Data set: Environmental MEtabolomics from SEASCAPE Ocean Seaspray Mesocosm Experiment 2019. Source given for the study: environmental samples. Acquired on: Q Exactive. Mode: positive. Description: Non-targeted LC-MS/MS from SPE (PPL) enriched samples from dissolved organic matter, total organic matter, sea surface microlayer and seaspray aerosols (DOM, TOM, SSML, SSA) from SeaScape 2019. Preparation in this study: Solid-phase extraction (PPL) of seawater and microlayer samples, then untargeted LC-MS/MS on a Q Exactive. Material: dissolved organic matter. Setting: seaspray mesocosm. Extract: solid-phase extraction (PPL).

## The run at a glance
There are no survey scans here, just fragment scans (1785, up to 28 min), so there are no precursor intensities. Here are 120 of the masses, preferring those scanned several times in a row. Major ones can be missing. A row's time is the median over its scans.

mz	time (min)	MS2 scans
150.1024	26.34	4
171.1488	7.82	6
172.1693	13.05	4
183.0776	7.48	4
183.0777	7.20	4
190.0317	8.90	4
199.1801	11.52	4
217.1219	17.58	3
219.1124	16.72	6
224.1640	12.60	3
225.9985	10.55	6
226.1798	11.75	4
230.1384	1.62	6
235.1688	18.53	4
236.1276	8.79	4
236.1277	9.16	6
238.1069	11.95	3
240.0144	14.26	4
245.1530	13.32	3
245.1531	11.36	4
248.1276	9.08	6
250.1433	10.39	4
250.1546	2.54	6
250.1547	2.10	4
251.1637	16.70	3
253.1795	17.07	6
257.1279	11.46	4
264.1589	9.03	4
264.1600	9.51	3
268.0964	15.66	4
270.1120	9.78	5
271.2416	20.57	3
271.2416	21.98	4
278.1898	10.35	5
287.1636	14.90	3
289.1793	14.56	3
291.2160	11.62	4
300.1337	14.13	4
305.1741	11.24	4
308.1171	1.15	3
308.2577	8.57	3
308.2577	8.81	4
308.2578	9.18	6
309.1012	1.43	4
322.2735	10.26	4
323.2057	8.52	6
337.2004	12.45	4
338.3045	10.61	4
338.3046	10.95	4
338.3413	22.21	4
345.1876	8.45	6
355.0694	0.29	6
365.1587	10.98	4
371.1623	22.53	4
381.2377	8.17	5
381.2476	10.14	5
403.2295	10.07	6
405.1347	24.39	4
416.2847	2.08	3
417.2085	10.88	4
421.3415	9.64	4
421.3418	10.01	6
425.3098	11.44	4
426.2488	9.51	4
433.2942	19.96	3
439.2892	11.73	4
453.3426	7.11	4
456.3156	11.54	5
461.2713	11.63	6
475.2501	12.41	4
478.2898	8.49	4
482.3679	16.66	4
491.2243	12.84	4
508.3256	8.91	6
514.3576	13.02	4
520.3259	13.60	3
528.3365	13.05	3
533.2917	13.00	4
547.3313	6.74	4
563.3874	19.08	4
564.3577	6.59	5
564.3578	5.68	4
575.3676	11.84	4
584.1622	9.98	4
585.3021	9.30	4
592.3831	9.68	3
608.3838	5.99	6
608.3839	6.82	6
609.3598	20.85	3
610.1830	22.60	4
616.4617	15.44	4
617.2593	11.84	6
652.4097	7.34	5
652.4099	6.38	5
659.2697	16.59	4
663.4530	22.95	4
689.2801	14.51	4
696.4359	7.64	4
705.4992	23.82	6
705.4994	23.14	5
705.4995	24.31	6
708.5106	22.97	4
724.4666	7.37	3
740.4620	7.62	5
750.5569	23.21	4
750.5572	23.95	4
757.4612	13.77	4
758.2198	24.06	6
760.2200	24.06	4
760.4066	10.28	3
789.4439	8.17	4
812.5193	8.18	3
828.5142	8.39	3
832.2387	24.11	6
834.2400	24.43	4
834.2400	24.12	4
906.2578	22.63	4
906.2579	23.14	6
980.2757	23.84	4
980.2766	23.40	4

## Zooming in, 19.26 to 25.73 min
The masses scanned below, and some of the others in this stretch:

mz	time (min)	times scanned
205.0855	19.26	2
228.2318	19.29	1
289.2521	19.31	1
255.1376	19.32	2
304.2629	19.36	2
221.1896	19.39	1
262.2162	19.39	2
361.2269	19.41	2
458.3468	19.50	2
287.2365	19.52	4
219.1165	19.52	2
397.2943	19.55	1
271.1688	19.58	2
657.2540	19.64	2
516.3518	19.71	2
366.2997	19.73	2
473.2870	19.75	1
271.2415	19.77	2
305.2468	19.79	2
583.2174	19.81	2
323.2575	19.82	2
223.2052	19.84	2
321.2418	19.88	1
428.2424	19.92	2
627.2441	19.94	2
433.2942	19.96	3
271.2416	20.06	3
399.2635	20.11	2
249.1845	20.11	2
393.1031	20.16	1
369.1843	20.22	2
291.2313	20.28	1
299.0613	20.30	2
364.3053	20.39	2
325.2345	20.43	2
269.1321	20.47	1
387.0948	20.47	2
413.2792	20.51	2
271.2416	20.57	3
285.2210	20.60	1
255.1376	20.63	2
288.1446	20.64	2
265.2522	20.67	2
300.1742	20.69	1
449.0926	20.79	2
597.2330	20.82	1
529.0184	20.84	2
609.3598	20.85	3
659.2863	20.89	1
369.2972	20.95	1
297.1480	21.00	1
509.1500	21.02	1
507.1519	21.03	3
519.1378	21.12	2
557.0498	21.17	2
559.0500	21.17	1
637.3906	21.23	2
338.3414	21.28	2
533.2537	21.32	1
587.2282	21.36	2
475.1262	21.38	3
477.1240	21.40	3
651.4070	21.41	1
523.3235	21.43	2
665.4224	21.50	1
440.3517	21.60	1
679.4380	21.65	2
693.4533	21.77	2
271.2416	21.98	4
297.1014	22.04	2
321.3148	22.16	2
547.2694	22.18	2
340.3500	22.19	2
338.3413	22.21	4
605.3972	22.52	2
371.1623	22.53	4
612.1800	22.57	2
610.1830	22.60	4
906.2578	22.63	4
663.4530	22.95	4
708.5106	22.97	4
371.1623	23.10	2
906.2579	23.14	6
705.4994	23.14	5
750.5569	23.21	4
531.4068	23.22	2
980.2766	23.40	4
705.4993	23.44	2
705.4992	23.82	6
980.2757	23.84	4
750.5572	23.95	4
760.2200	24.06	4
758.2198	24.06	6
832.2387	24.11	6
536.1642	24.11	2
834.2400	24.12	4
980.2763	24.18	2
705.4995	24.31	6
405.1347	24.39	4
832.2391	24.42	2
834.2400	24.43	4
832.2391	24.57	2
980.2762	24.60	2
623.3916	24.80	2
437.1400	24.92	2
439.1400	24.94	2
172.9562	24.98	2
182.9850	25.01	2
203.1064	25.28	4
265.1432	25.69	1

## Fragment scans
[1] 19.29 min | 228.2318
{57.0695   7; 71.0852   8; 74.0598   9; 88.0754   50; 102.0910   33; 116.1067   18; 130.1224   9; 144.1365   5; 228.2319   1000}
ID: Assigned product ions: 130.1224 C7H16NO+, 116.1067 C6H14NO+, 102.0910 C5H12NO+, 88.0754 C4H10NO+, 74.0598 C3H8NO+, 71.0852 C5H11+. [M+H]+ of C14H29NO: Tetradecanamide, CCCCCCCCCCCCCC(N)=O, or an isomer much like it. Estimated probability 0.91. Class: Fatty Acyls.

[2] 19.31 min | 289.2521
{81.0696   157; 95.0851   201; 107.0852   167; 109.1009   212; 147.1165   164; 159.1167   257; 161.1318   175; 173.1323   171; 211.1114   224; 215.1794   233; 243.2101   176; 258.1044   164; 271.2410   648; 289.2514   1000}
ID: Assigned product ions: 271.2410 C20H31+, 159.1167 C12H15+. Ion formula C20H33O+; adduct and structure open. Estimated probability 1.00.

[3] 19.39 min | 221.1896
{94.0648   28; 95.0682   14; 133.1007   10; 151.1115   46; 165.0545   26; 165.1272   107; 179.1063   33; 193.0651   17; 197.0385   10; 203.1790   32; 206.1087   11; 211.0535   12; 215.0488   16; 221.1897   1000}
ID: Assigned ions: 203.1790 C15H23+, 165.1272 C11H17O+, 151.1115 C10H15O+, 133.1007 C10H13+. Likely formula C15H24O ([M+H]+, ion C15H25O+). Estimated probability 0.93.

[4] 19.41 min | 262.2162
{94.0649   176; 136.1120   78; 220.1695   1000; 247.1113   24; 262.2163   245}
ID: Fragments: 220.1695 C14H22NO+, 136.1120 C9H14N+, 94.0649 C6H8N+. Ion formula C17H28NO+; adduct and structure open. Estimated probability 1.00.

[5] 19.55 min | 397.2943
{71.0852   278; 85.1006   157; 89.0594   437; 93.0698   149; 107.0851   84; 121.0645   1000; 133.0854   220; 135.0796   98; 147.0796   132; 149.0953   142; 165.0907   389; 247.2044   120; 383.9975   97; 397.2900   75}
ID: Fragment formulas: 165.0907 C10H13O2+, 121.0645 C8H9O+, 71.0852 C5H11+. Likely formula C23H40O5 ([M+H]+, ion C23H41O5+). Estimated probability 0.97.
Candidates for C23H40O5 [M+H]+, with the chance of each: nonoxynol 4, CCCCCCCCCc1ccc(OCCOCCOCCOCCO)cc1: 48%; not listed: 52%

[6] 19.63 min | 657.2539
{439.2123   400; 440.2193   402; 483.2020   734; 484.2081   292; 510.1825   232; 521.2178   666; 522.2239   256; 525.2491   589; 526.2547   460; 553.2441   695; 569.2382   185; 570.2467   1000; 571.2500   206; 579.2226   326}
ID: Fragment formulas: 570.2467 C34H36NO7+, 483.2020 C28H27N4O4+. Likely formula C35H36N4O9 ([M+H]+, ion C35H37N4O9+). Estimated probability 0.96. Class: Tetrapyrroles and derivatives.

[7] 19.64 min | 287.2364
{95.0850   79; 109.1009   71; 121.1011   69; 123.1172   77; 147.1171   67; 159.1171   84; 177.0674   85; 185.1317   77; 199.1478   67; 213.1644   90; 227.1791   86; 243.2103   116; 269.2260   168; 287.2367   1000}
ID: Assigned ions: 269.2260 C20H29+, 243.2103 C18H27+, 227.1791 C17H23+, 159.1171 C12H15+. Ion formula C20H31O+; adduct and structure open. Estimated probability 1.00.

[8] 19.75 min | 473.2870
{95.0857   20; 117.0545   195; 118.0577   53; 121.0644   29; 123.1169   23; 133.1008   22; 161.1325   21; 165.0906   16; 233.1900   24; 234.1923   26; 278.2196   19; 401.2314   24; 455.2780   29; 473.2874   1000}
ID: Likely formula C26H42O6 ([M+Na]+, ion C26H42NaO6+). A better scan would help confirm this. Estimated probability 0.77.
Candidates for C26H42O6 [M+Na]+, with the chance of each: CCCC1(C)CC2OC(=O)C=CC(C)CC3(O)OC(CC3(C)O)C(C)C=C(C)CCC2O1: 10%; CCCC1(C)CC2OC(=O)C=CC(C)CC(=O)C(C)(O)CC(O)C(C)C=C(C)CCC2O1: 5%; not listed: 85%

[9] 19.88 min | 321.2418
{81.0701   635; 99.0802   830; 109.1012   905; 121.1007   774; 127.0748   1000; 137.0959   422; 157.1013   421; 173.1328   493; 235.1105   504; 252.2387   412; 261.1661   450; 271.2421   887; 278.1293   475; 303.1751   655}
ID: Assigned ions: 127.0748 C7H11O2+, 109.1012 C8H13+, 99.0802 C6H11O+. Ion formula C20H33O3+; adduct and structure open. Estimated probability 0.99.

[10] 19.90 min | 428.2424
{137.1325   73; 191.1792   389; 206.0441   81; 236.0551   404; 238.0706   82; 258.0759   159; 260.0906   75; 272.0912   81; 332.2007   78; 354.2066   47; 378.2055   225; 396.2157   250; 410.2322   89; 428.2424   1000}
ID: Assigned product ions: 236.0551 C11H10NO5+, 191.1792 C14H23+. Ion formula C25H34NO5+; adduct and structure open. Estimated probability 0.99.

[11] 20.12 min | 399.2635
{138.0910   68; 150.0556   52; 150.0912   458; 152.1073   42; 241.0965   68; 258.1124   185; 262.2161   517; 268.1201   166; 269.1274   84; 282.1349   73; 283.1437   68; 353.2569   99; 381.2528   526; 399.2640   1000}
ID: Fragment formulas: 381.2528 C24H33N2O2+, 262.2161 C17H28NO+, 258.1124 C15H16NO3+, 150.0912 C9H12NO+. Likely formula C24H34N2O3 ([M+H]+, ion C24H35N2O3+). Estimated probability 0.88.

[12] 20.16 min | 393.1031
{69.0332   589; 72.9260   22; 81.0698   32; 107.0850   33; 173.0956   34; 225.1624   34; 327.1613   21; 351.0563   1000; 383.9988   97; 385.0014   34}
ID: Mass differences fit C3H6 to 351.0563. Low-mass fragments fit 69.0332 C4H5O+. Tentative formulas, best first: C16H17N4O8+, score 0.47; C16H25O7S2+, score 0.10. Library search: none.

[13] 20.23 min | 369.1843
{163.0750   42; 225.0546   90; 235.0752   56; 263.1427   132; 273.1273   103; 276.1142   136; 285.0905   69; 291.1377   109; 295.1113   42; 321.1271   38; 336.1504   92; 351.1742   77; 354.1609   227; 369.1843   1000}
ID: Assigned product ions: 351.1742 C26H23O+, 291.1377 C20H19O2+, 285.0905 C20H13O2+, 273.1273 C20H17O+, 263.1427 C19H19O+, 235.0752 C16H11O2+. Tentative composition C26H25O2+. Estimated probability 0.79.

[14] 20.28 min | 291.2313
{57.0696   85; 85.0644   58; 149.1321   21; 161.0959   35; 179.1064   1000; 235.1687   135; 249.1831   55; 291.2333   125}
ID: Likely formula C19H30O2 ([M+H]+, ion C19H31O2+). Estimated probability 0.97.
Candidates for C19H30O2 [M+H]+, with the chance of each: 1-(3,5-ditert-butyl-4-hydroxyphenyl)pentan-1-one, CCCCC(=O)c1cc(C(C)(C)C)c(O)c(C(C)(C)C)c1: 10%; not listed: 90%

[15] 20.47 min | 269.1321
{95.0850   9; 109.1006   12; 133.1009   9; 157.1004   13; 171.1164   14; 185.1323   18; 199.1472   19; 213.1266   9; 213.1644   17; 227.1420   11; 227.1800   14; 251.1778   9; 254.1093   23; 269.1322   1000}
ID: Low-mass fragments fit 133.1009 C10H13+, 109.1006 C8H13+, 95.0850 C7H11+. No formula scored well. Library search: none.

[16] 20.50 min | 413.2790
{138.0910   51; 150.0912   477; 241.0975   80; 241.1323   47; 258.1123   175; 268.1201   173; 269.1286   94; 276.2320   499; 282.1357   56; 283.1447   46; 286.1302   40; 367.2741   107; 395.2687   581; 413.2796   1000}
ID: Assigned ions: 395.2687 C25H35N2O2+, 367.2741 C24H35N2O+, 276.2320 C18H30NO+, 269.1286 C16H17N2O2+, 258.1123 C15H16NO3+, 150.0912 C9H12NO+. Likely formula C25H36N2O3 ([M+H]+, ion C25H37N2O3+). Estimated probability 0.87.

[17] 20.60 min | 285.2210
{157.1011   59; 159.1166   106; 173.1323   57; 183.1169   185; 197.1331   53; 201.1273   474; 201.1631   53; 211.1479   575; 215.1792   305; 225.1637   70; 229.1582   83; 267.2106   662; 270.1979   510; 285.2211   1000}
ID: Fragment formulas: 267.2106 C20H27+, 215.1792 C16H23+, 211.1479 C16H19+, 201.1273 C14H17O+. Ion formula C20H29O+; adduct and structure open. Estimated probability 1.00.

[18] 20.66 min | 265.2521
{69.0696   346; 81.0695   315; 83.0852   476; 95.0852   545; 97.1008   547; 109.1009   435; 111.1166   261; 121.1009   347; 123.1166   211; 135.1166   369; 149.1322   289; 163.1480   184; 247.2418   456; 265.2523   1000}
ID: Fragments: 247.2418 C18H31+, 97.1008 C7H13+, 95.0852 C7H11+, 83.0852 C6H11+. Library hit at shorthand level: FA 18:1 | C18H34O2 | [M+H-H2O]+. The chain is known only by its carbons and double bonds.

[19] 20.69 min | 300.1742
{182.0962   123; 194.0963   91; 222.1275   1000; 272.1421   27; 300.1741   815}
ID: Assigned ions: 222.1275 C16H16N+, 182.0962 C13H12N+. Ion formula C22H22N+; adduct and structure open. Estimated probability 0.99.

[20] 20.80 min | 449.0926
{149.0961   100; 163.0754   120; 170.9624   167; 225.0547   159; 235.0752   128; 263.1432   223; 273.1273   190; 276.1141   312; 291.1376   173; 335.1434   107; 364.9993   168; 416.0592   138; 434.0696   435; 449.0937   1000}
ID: Low-mass fragments fit 149.0961 C10H13O+. Tentative formulas, best first: C21H22ClN2O5S+, score 0.52. The first would be C21H21ClN2O5S as [M+H]+. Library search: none.

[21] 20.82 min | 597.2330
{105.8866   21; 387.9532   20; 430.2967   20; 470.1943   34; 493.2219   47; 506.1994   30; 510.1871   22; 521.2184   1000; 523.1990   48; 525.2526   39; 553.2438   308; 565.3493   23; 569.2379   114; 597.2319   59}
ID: Mass differences fit CO to 569.2379, CO2 to 553.2438. Likely formula C33H32N4O7 ([M+H]+, ion C33H33N4O7+).

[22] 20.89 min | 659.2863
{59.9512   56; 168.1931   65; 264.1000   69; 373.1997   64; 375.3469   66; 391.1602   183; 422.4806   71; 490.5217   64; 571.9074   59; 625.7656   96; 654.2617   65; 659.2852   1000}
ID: Tentative composition C33H50NaO8P2+. This ion alone may not settle the call.

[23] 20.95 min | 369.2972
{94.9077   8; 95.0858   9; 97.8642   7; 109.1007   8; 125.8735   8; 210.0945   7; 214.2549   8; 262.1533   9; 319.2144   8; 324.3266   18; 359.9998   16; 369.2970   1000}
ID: Tentative composition C20H42NaO4+. This ion alone may not settle the call.

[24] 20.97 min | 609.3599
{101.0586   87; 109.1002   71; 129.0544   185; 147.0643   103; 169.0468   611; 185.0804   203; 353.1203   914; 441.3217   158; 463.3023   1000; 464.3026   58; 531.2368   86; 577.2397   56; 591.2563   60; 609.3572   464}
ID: Mass differences fit C6H10O4 to 463.3023. Fragment formulas: 463.3023 C25H44NaO6+, 353.1203 C15H22NaO8+, 185.0804 C9H13O4+, 169.0468 C6H10NaO4+, 147.0643 C6H11O4+, 129.0544 C6H9O3+. Tentative composition C31H54NaO10+.

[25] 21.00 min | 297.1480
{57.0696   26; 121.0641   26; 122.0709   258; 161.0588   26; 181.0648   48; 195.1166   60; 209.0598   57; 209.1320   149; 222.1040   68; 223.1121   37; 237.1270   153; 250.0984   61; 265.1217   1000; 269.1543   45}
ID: Peaks explained: 265.1217 C18H17O2+, 237.1270 C17H17O+. Tentative composition C19H21O3+. Estimated probability 0.58.

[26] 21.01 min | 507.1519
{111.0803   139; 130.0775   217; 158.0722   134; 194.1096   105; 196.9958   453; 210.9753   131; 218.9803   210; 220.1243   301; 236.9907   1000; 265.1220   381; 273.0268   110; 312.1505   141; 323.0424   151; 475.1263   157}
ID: Probably not a sample metabolite as such: calcium adduct ion, CaC15H35N2O12S+. Estimated probability 0.63.

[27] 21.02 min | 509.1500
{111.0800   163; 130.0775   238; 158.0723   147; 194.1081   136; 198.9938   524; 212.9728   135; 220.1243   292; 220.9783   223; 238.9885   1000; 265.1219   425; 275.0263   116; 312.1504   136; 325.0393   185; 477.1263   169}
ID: Probably not a sample metabolite as such: calcium adduct ion, CaC15H32N3O12Na+. Estimated probability 0.51.

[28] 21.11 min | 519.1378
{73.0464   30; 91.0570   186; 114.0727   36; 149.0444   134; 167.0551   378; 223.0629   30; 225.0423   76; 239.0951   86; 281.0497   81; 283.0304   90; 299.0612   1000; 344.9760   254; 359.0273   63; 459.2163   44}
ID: Reads as siloxane background ion. Estimated probability 0.95.

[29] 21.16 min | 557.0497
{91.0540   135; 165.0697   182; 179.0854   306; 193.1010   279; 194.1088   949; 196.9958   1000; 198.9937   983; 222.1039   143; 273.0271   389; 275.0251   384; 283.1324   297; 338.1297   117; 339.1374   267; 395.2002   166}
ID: Low-mass fragments fit 165.0697 C13H9+, 91.0540 C7H7+. No formula scored well. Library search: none.

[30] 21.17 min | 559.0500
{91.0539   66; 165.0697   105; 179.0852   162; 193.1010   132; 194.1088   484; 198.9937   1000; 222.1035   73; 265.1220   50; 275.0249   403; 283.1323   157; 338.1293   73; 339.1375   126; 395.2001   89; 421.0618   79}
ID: Low-mass fragments fit 165.0697 C13H9+, 91.0539 C7H7+. No formula scored well. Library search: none.

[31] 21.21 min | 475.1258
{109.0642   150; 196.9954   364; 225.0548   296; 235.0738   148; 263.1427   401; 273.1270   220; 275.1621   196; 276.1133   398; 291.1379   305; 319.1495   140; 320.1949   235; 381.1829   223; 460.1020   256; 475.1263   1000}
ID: Reads as metal adduct ion. Estimated probability 0.60.

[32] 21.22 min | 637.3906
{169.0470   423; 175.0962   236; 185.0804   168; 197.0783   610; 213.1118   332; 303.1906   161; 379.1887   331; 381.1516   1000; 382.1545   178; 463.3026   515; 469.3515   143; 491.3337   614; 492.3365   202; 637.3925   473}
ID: Mass differences fit C6H10O4 to 491.3337. Assigned ions: 491.3337 C27H48NaO6+, 381.1516 C17H26NaO8+. Tentative composition C33H58NaO10+.

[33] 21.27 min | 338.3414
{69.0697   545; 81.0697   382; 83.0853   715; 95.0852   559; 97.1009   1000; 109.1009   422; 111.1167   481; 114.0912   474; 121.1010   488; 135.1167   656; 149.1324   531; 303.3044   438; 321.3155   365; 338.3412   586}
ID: Mass differences fit NH3 to 321.3155, H2O + NH3 to 303.3044. Fragments: 135.1167 C10H15+, 97.1009 C7H13+, 95.0852 C7H11+, 83.0853 C6H11+. Likely formula C22H43NO ([M+H]+, ion C22H44NO+). Estimated probability 0.97.

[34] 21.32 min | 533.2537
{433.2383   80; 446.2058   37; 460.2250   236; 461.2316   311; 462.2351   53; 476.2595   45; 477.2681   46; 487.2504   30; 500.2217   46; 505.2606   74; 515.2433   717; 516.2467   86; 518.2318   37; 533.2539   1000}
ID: Mass differences fit H2O to 515.2433. Likely formula C33H32N4O3 ([M+H]+, ion C33H33N4O3+). A better scan would help confirm this. Estimated probability 0.71.

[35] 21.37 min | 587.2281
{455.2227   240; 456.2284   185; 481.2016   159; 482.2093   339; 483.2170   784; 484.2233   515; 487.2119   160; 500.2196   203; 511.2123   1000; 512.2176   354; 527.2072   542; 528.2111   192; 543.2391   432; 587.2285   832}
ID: Mass differences fit CO2 to 543.2391, C2H4O2 to 527.2072. Tentative composition C35H31N4O5+. A better scan would help confirm this. Estimated probability 0.73.
Candidates for C35H30N4O5 [M+H]+, with the chance of each: C=CC1=C(C)c2cc3[nH]c(c(C=CC(=O)O)c3C)c3c4nc(cc5[nH]c(cc1n2)c(C)c5C=C)C(C)=C4C(=O)C3C(=O)OC: 27%; not listed: 73%

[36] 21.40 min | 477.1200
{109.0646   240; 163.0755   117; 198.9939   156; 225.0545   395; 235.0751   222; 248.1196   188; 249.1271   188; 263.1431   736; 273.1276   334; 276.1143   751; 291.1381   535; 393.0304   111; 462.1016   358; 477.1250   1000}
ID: Reads as metal adduct ion. Estimated probability 0.55.

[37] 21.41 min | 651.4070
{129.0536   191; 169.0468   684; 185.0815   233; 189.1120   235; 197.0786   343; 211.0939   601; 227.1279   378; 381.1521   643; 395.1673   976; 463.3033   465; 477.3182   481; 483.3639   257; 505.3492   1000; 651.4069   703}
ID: Mass differences fit C6H10O4 to 505.3492. Fragment formulas: 505.3492 C28H50NaO6+, 395.1673 C18H28NaO8+, 169.0468 C6H10NaO4+. Tentative composition C34H60NaO10+.

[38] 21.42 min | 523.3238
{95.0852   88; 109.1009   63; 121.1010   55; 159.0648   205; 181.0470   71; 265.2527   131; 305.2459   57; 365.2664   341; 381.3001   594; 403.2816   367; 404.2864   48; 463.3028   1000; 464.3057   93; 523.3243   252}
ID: Mass differences fit C2H4O2 to 463.3028. Assigned product ions: 463.3028 C25H44NaO6+, 381.3001 C23H41O4+. Likely formula C27H48O8 ([M+Na]+, ion C27H48NaO8+). Estimated probability 0.97.

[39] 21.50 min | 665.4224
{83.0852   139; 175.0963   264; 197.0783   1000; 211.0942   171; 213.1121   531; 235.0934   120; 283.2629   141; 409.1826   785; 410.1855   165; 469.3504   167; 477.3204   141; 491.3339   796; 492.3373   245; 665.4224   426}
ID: Fragment formulas: 491.3339 C27H48NaO6+, 409.1826 C19H30NaO8+, 213.1121 C11H17O4+, 211.0942 C9H16NaO4+, 197.0783 C8H14NaO4+, 175.0963 C8H15O4+. Tentative composition C35H62NaO10+.

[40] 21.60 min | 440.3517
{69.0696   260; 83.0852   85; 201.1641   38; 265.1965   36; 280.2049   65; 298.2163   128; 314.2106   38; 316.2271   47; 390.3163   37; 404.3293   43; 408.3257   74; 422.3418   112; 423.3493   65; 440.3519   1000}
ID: Fragments: 298.2163 C20H28NO+, 69.0696 C5H9+. Ion formula C29H46NO2+; adduct and structure open. Estimated probability 0.93.

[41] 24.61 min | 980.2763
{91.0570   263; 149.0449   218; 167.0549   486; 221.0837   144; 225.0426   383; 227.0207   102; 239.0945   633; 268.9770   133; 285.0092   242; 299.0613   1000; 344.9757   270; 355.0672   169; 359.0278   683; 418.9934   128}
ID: Reads as siloxane background ion. Estimated probability 0.95.

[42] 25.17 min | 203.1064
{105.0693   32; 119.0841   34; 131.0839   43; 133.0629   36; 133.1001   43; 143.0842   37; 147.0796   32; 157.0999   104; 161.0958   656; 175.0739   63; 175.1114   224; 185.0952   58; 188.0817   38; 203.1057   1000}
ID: Mass differences fit CO to 175.1114, C2H2O to 161.0958, CH2O2 to 157.0999. Ion formula C13H15O2+; adduct and structure open. A better scan would help confirm this. Estimated probability 0.98.

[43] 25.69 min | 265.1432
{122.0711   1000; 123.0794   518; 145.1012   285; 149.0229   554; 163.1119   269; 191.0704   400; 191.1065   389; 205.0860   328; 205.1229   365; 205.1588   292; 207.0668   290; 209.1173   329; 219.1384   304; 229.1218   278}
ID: Mass differences fit 2 H2O to 229.1218, CH2O2 to 219.1384, C2H4O2 to 205.1229. Fragment formulas: 191.1065 C12H15O2+, 191.0704 C11H11O3+, 149.0229 C8H5O3+, 123.0794 C8H11O+. Likely formula C15H20O4 ([M+H]+, ion C15H21O4+). Estimated probability 0.91.

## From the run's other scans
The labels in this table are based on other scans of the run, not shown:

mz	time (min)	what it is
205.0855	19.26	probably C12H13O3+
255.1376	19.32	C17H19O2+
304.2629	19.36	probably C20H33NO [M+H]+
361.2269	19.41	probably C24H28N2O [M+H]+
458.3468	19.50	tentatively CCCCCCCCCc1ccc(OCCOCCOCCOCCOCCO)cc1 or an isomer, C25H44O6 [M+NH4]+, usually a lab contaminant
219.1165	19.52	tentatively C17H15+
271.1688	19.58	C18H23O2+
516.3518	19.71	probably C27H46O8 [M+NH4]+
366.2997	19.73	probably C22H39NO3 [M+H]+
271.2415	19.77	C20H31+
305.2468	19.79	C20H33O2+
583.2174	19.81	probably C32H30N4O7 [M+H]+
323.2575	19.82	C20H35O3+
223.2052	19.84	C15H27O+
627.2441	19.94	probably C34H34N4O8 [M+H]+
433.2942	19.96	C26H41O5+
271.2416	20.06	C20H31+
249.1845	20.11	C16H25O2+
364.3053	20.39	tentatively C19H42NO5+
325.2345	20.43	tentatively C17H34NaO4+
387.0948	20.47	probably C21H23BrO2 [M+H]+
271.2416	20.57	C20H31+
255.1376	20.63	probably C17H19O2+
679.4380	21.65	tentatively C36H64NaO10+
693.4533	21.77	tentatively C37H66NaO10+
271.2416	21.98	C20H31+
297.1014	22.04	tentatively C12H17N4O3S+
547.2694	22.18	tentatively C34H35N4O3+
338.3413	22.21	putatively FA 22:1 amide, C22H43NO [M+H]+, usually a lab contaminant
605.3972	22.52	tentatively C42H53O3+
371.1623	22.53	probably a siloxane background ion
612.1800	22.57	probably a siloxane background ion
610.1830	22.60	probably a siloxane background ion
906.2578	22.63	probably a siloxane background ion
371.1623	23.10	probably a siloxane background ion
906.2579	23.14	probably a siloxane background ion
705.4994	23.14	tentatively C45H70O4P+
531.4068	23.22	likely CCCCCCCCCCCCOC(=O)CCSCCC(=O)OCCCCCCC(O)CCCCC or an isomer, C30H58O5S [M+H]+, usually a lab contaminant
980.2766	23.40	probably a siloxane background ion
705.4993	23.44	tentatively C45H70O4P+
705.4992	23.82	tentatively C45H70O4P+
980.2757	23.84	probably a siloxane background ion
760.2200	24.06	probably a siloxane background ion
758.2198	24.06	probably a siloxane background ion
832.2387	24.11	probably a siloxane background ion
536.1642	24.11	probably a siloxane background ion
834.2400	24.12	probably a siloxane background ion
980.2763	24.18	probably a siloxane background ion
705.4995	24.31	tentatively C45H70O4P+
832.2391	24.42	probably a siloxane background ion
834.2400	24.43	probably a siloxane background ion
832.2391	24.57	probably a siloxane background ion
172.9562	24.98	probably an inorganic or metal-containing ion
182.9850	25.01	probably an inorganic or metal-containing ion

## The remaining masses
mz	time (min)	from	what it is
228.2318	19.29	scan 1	Tetradecanamide or an isomer, C14H29NO [M+H]+, usually a lab contaminant
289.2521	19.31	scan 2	C20H33O+
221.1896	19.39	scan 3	probably C15H24O [M+H]+
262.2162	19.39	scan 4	C17H28NO+
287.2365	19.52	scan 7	C20H31O+
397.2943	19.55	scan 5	probably C23H40O5 [M+H]+
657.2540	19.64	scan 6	probably C35H36N4O9 [M+H]+
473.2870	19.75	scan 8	probably C26H42O6 [M+Na]+
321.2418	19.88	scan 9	C20H33O3+
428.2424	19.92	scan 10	C25H34NO5+
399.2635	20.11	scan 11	probably C24H34N2O3 [M+H]+
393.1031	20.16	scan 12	not assigned
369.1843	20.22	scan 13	tentatively C26H25O2+
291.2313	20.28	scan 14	probably C19H30O2 [M+H]+
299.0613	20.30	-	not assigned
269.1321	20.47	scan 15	not assigned
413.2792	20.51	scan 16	probably C25H36N2O3 [M+H]+
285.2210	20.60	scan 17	C20H29O+
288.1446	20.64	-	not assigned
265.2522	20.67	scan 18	putatively FA 18:1, C18H34O2 [M+H-H2O]+
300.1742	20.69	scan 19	C22H22N+
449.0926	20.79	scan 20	not assigned
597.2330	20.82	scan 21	probably C33H32N4O7 [M+H]+
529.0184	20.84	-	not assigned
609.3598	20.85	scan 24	tentatively C31H54NaO10+
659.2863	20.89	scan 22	tentatively C33H50NaO8P2+
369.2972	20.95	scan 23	tentatively C20H42NaO4+
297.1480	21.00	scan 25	tentatively C19H21O3+
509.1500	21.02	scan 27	probably a calcium adduct ion
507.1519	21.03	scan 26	probably a calcium adduct ion
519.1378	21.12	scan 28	probably a siloxane background ion
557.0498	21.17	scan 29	not assigned
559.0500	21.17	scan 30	not assigned
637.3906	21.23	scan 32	tentatively C33H58NaO10+
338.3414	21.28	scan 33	probably C22H43NO [M+H]+
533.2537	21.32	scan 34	probably C33H32N4O3 [M+H]+
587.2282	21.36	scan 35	tentatively C35H31N4O5+
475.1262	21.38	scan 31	probably a metal adduct ion
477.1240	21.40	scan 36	probably a metal adduct ion
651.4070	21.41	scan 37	tentatively C34H60NaO10+
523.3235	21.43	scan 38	probably C27H48O8 [M+Na]+
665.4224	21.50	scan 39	tentatively C35H62NaO10+
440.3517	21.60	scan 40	C29H46NO2+
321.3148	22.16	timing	probably [M+H-NH3]+ of the molecule that gives 338.3413 (putatively FA 22:1 amide), usually a lab contaminant
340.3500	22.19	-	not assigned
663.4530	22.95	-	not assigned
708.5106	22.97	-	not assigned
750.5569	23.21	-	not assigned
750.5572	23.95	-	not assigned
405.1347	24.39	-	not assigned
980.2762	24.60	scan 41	probably a siloxane background ion
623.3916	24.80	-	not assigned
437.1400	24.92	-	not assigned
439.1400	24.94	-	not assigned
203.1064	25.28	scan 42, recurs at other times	probably C13H15O2+ (perhaps background, or a peak's tail)
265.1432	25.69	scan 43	probably C15H20O4 [M+H]+

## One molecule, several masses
- At 22.21 min, 2 masses probably come from one molecule, putatively FA 22:1 amide (C22H43NO), usually a lab contaminant: 338.3413 [M+H]+ and 321.3148 [M+H-NH3]+.